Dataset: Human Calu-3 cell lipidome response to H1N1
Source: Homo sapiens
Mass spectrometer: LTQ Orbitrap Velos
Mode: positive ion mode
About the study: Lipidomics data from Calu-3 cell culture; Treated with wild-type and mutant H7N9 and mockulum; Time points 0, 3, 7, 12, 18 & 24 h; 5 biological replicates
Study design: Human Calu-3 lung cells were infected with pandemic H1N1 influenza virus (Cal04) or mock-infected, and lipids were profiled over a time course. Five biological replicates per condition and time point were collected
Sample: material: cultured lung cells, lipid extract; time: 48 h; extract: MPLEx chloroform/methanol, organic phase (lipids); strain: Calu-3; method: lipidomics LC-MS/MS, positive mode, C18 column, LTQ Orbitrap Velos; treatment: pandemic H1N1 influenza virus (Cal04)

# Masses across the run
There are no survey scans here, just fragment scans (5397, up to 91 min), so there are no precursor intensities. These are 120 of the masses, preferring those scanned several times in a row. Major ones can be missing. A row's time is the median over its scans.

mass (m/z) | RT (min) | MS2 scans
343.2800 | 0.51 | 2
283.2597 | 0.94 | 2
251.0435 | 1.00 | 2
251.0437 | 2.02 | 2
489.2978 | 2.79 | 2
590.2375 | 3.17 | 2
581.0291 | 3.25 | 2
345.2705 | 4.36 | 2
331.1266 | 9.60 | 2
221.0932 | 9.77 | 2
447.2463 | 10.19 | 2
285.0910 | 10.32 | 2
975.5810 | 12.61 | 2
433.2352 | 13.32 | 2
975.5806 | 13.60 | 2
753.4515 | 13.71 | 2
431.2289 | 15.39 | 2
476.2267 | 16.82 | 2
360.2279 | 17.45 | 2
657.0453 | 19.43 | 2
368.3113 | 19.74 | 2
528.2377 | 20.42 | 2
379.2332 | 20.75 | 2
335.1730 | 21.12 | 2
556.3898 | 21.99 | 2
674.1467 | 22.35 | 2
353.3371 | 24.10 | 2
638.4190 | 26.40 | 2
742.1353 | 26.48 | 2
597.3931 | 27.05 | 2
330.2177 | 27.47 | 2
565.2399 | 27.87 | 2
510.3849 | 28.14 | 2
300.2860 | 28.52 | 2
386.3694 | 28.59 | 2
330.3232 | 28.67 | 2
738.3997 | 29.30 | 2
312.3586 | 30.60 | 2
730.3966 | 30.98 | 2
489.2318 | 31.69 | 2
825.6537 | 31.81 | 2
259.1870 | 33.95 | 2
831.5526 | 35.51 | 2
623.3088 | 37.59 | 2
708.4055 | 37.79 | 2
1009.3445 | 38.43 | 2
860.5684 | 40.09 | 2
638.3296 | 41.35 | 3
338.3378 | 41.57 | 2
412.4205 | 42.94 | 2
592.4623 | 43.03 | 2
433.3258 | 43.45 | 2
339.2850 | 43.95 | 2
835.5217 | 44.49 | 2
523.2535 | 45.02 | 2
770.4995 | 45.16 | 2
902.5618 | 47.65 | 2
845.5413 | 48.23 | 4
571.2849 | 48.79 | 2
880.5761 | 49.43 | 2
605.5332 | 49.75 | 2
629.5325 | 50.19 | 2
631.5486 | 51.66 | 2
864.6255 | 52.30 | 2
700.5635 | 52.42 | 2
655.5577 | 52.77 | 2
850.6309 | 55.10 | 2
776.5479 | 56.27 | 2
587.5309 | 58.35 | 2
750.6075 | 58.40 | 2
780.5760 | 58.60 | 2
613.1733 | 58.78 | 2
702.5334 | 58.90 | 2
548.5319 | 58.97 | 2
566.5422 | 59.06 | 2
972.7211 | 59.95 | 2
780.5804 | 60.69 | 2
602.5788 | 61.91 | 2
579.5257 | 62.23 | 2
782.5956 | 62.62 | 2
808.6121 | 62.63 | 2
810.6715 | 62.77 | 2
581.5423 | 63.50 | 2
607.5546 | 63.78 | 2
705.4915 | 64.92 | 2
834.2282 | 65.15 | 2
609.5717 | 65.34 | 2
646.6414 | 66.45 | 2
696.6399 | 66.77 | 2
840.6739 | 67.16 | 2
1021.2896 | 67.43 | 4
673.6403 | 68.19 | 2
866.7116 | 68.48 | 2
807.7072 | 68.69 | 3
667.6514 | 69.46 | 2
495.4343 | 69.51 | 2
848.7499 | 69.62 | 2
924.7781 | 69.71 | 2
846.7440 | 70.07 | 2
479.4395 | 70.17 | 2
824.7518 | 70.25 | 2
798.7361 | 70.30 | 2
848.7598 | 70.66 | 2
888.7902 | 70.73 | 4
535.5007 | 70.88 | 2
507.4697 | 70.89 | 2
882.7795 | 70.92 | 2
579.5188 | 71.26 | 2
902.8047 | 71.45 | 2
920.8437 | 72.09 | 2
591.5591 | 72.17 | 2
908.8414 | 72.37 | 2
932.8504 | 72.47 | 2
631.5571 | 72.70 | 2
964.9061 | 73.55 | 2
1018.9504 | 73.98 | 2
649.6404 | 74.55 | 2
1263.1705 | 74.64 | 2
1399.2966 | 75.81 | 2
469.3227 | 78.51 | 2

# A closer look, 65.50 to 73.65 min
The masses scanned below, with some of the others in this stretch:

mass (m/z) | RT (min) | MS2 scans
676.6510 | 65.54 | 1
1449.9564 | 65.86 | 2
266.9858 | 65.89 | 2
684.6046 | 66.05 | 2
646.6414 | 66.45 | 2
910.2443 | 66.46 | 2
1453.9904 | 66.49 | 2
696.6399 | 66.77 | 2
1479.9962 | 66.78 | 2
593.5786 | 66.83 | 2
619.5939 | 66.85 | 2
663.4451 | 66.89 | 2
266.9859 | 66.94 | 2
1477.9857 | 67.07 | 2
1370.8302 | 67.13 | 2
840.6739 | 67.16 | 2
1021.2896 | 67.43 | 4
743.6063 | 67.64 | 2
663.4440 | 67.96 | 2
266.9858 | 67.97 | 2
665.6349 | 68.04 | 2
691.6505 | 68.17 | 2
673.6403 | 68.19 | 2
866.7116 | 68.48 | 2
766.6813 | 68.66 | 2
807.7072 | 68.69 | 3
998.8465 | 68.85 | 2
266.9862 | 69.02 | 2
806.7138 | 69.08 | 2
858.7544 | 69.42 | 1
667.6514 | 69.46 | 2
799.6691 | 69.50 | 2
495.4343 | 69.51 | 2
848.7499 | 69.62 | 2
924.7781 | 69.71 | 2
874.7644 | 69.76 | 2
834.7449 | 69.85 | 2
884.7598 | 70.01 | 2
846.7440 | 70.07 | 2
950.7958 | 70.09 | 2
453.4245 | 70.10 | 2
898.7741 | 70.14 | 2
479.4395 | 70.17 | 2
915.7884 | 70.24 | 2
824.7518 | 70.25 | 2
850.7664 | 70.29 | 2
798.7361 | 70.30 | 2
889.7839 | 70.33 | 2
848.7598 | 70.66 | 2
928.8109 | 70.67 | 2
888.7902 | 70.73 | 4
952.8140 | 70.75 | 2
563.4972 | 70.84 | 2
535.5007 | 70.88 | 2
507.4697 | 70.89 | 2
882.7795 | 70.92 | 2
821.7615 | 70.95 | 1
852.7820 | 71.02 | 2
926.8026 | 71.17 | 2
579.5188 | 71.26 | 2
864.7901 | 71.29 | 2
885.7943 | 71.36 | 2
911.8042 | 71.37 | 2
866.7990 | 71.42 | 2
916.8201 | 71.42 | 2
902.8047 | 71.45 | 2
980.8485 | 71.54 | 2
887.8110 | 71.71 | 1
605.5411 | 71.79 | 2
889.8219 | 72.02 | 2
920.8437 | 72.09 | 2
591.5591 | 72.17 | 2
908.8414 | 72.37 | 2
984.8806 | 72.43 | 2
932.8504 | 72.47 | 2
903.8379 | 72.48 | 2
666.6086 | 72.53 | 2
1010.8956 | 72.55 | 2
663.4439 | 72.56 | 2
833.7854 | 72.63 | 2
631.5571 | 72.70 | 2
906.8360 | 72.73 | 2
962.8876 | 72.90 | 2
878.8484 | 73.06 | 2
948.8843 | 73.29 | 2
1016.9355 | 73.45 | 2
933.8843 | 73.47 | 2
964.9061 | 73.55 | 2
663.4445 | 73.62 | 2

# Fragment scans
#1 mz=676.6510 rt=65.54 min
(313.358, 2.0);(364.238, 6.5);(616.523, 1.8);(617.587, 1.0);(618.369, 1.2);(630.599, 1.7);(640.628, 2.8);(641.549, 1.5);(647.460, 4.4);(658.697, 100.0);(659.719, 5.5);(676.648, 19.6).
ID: Likely inorganic or metal-containing ion. (p = 0.65)

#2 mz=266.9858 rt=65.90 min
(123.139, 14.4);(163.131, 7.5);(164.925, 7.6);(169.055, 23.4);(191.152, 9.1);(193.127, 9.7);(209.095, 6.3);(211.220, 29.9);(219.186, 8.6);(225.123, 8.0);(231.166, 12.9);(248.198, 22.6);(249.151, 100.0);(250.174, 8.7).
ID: Likely inorganic or metal-containing ion. This scan alone may not settle the call. (p = 0.78)

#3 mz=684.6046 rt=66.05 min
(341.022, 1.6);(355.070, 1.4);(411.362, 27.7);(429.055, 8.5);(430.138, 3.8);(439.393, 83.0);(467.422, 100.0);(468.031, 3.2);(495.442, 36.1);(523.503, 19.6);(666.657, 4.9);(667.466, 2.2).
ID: Tentative formulas, best first: C43H78N3O3+, score 0.44.

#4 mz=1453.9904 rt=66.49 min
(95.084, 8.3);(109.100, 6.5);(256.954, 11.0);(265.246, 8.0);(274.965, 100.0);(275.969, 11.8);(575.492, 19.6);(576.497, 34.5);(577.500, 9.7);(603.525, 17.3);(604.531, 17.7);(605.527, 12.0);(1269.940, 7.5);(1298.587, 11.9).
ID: Best ion formula, uncertain: C79H146NaO17P2+. What was isolated is the M+2 isotope of that ion.

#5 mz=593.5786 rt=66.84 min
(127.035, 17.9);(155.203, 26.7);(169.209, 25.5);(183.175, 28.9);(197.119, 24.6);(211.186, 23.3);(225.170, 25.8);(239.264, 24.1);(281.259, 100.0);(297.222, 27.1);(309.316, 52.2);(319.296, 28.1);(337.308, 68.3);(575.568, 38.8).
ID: Losses from the precursor: H2O to 575.568.

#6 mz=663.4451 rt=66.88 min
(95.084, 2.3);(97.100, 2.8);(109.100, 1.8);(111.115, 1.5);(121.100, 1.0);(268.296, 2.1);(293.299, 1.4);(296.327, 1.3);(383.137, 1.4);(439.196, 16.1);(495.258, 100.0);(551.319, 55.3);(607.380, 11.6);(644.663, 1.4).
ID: Losses from the precursor: C4H8 to 607.380. Tentative formulas, best first: C36H64NaO9+, score 0.52. If right, neutral C36H64O9, [M+Na]+. Under C36H64NaO9+: assigned product ions: 607.380 C32H56NaO9+, 551.319 C28H48NaO9+, 495.258 C24H40NaO9+, 439.196 C20H32NaO9+.

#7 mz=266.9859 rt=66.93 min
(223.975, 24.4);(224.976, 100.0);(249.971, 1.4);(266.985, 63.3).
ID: Likely inorganic or metal-containing ion. (p = 0.80)

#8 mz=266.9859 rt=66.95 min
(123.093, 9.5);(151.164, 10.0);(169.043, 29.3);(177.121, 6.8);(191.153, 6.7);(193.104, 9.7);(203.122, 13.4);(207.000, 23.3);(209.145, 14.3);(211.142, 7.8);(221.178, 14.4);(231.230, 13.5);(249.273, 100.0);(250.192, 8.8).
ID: Likely inorganic or metal-containing ion. This scan alone may not settle the call. (p = 0.78)

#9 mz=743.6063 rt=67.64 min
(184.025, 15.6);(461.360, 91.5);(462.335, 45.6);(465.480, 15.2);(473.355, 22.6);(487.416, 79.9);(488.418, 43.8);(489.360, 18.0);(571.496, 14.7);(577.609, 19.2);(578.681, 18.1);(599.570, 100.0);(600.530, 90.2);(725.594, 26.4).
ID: Losses from the precursor: H2O to 725.594. Tentative formulas, best first: C42H84N2O6P+, score 0.89. If right, neutral C42H83N2O6P, [M+H]+. Under C42H84N2O6P+: peaks explained: 725.594 C42H82N2O5P+, 465.480 C30H61N2O+, 462.335 C24H49NO5P+.

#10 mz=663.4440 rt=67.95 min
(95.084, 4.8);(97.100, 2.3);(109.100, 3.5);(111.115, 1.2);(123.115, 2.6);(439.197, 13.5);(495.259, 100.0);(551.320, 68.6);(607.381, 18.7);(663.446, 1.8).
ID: Losses from the precursor: C4H8 to 607.381. Tentative formulas, best first: C38H63O9+, score 0.12.

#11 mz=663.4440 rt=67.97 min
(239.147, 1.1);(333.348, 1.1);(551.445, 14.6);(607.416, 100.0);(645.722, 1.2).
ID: Tentative formulas, best first: C36H64NaO9+, score 0.17.

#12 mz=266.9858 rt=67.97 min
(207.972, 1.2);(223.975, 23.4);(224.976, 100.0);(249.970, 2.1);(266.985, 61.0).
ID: Likely inorganic or metal-containing ion. (p = 0.80)

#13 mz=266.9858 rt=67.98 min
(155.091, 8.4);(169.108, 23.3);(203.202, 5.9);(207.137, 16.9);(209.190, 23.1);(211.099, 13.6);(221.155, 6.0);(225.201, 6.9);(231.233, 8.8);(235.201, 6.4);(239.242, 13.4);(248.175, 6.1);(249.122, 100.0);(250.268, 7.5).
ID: Likely inorganic or metal-containing ion. This scan alone may not settle the call. (p = 0.78)

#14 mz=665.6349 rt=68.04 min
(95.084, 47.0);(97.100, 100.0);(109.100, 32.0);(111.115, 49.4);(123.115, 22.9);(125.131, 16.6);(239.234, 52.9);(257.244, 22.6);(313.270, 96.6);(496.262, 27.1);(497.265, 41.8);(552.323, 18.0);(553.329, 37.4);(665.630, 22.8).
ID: Likely inorganic or metal-containing ion. This scan alone may not settle the call. (p = 0.78)

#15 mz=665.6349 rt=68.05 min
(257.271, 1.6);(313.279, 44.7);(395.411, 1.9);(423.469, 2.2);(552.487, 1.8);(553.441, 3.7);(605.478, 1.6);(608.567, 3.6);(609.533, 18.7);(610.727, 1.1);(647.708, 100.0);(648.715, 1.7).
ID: Likely inorganic or metal-containing ion. (p = 0.80)

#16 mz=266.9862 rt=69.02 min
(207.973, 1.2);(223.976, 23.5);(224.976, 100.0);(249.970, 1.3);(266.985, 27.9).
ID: Likely inorganic or metal-containing ion. (p = 0.80)

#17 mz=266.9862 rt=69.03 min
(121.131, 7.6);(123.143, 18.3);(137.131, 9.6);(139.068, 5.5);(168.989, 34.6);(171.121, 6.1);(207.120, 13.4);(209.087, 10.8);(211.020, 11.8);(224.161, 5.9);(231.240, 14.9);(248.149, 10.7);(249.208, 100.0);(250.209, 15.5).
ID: Likely inorganic or metal-containing ion. This scan alone may not settle the call. (p = 0.78)

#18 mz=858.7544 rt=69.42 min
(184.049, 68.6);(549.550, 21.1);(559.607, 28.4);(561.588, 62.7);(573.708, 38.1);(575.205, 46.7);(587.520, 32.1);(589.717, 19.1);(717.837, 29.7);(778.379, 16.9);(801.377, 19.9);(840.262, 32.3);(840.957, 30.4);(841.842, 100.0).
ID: Best ion formula, uncertain: C54H100NO6+.

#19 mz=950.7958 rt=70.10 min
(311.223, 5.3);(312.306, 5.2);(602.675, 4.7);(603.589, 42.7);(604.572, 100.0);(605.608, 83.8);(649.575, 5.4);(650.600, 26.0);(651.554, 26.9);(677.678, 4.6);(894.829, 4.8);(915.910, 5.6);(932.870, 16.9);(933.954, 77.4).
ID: Best ion formula, uncertain: C57H109NO7P+. This scan alone may not settle the call. (p = 0.72).
Peak assignments:
  m/z 311.223 C18H31O4+
  m/z 677.678 C45H89O3+

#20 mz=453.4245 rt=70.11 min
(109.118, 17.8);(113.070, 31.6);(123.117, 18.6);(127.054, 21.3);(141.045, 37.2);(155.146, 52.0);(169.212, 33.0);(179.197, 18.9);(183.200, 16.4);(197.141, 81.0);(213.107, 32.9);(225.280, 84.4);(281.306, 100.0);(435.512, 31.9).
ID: Low-mass fragments fit 127.054 C10H7+, 123.117 C9H15+.

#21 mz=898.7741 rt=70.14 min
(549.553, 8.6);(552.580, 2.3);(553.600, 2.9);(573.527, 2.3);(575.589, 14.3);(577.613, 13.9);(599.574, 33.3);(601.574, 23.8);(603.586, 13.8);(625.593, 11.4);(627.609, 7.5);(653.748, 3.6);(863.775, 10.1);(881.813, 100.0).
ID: Best ion formula, uncertain: C57H102NO6+. What was isolated is the M+2 isotope of that ion.

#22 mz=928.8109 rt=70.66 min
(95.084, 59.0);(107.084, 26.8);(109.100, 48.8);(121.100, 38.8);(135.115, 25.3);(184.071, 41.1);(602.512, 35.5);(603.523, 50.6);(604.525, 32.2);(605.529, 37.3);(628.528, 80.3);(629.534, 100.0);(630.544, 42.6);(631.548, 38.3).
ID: Unassigned.

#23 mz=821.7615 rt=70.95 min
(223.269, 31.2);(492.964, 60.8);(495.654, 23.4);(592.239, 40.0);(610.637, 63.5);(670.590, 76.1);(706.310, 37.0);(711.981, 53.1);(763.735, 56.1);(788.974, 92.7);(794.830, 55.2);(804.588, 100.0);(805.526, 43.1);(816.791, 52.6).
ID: Best ion formula, uncertain: C52H101O6+. This scan alone may not settle the call.

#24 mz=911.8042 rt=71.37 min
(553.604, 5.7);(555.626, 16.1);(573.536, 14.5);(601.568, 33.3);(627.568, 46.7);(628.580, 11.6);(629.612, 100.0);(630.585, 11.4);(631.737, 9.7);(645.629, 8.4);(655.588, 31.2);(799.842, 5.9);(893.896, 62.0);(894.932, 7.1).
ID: Best ion formula, uncertain: C59H107O6+. This scan alone may not settle the call.

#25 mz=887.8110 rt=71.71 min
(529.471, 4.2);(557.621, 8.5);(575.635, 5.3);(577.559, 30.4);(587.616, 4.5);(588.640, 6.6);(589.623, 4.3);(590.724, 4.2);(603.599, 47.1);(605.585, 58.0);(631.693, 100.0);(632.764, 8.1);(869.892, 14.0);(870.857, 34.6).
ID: Best ion formula, uncertain: C57H107O6+. Another ion of the same compound would help confirm this.

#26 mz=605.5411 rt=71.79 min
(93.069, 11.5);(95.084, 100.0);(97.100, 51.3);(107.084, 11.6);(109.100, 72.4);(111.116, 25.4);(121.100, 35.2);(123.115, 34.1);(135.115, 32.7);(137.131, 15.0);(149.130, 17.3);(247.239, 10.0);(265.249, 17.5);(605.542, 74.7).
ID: Best ion formula, uncertain: C39H71O4+. What was isolated is the M+2 isotope of that ion.

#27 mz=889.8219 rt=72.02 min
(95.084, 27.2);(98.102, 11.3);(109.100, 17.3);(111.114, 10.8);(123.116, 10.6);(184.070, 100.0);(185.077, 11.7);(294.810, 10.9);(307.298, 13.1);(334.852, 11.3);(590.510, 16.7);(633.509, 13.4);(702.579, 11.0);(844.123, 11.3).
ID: Unknown.

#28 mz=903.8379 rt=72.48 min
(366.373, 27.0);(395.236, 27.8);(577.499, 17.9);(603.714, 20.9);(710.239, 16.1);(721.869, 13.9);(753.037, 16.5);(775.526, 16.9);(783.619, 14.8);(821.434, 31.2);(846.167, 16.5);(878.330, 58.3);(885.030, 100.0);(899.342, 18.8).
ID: Best ion formula, uncertain: C58H111O6+. This scan alone may not settle the call.

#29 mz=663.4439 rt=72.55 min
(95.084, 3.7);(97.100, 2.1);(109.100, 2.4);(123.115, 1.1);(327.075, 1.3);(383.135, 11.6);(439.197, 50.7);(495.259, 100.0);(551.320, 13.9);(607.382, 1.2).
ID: Tentative formulas, best first: C38H63O9+, score 0.10.

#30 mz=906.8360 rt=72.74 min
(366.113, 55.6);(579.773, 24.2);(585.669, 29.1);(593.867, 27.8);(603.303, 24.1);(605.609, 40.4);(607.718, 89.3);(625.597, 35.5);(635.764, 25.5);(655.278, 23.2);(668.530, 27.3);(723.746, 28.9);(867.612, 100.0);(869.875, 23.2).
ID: Best ion formula, uncertain: C57H110NO6+. What was isolated is the M+2 isotope of that ion.

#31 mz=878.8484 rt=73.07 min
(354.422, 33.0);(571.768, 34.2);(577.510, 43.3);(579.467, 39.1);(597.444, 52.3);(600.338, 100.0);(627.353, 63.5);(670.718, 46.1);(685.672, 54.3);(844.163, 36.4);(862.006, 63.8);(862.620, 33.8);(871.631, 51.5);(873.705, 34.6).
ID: Best ion formula, uncertain: C56H112NO5+. This scan alone may not settle the call.

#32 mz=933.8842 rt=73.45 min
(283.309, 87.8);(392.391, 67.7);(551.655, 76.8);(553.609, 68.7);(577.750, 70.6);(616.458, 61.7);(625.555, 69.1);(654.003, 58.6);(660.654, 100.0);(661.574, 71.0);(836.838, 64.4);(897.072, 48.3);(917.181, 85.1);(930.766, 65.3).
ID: Best ion formula, uncertain: C60H117O6+.

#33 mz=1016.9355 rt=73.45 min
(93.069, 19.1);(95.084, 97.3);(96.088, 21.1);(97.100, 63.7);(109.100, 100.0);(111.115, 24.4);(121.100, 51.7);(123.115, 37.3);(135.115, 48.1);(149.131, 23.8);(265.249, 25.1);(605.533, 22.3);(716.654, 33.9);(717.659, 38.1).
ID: Low-mass fragments fit 93.069 C7H9+.

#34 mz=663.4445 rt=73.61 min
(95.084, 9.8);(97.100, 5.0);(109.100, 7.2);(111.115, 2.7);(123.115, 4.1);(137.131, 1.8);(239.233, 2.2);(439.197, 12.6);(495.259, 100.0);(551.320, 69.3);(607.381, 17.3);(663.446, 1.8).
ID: Losses from the precursor: C4H8 to 607.381. Tentative formulas, best first: C36H64NaO9+, score 0.24; C38H63O9+, score 0.12.

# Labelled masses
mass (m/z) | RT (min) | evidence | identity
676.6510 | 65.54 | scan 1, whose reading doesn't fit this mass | unassigned
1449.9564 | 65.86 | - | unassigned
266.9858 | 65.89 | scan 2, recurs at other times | probably an inorganic or metal-containing ion (perhaps background, or a peak's tail)
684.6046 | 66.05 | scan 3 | unassigned
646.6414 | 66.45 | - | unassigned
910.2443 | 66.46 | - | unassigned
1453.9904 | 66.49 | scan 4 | perhaps an isotope peak of C79H146NaO17P2+
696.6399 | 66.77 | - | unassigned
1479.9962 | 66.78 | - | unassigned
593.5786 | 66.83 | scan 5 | unassigned
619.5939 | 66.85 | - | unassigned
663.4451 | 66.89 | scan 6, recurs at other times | unassigned (perhaps background, or a peak's tail)
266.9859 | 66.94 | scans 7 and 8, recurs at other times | probably an inorganic or metal-containing ion (perhaps background, or a peak's tail)
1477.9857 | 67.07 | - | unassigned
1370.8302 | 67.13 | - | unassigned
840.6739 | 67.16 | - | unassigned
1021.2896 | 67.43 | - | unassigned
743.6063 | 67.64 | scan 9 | unassigned
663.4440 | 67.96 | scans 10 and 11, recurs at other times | unassigned (perhaps background, or a peak's tail)
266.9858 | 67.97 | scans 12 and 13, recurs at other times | probably an inorganic or metal-containing ion (perhaps background, or a peak's tail)
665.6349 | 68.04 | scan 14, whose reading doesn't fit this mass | unassigned
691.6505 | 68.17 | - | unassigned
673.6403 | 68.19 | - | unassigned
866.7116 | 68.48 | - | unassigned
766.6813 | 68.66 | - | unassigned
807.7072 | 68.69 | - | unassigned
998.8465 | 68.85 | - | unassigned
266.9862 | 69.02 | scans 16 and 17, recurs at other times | probably an inorganic or metal-containing ion (perhaps background, or a peak's tail)
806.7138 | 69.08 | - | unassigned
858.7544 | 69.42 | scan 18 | tentatively C54H100NO6+
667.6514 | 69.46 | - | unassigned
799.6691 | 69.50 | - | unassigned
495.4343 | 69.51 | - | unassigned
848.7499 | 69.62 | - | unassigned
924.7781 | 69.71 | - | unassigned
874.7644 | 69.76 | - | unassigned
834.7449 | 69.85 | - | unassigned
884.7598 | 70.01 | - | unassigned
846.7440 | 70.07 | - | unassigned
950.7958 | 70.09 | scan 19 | tentatively C57H109NO7P+
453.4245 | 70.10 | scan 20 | unassigned
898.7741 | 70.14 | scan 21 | perhaps an isotope peak of C57H102NO6+
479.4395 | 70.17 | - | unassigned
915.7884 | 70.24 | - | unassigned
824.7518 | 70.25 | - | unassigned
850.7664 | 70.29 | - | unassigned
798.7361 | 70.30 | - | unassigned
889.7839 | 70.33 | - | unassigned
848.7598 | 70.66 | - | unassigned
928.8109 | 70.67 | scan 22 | unassigned
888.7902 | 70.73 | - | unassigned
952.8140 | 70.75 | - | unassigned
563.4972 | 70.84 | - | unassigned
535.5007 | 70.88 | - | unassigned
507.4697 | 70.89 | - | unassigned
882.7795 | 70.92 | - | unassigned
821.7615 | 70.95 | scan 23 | tentatively C52H101O6+
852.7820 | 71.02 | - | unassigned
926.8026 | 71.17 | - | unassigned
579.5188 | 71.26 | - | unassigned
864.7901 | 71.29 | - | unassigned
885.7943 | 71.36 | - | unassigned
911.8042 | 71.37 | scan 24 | tentatively C59H107O6+
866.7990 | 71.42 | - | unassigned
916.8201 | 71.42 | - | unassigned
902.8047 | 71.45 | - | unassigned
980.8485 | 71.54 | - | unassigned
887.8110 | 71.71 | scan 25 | tentatively C57H107O6+
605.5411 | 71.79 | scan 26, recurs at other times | perhaps an isotope peak of C39H71O4+ (perhaps background, or a peak's tail)
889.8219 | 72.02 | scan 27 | unassigned
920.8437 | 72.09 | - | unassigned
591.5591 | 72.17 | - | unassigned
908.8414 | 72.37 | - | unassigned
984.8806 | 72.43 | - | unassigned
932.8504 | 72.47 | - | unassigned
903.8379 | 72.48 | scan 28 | tentatively C58H111O6+
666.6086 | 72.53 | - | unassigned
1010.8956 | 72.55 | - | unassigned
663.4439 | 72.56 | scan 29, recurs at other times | unassigned (perhaps background, or a peak's tail)
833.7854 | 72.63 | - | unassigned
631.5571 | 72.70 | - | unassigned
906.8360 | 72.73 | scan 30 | perhaps an isotope peak of C57H110NO6+
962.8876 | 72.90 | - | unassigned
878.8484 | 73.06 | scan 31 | tentatively C56H112NO5+
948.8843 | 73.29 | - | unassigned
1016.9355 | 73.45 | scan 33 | unassigned
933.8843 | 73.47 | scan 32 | tentatively C60H117O6+
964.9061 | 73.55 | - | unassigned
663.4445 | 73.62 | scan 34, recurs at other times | unassigned (perhaps background, or a peak's tail)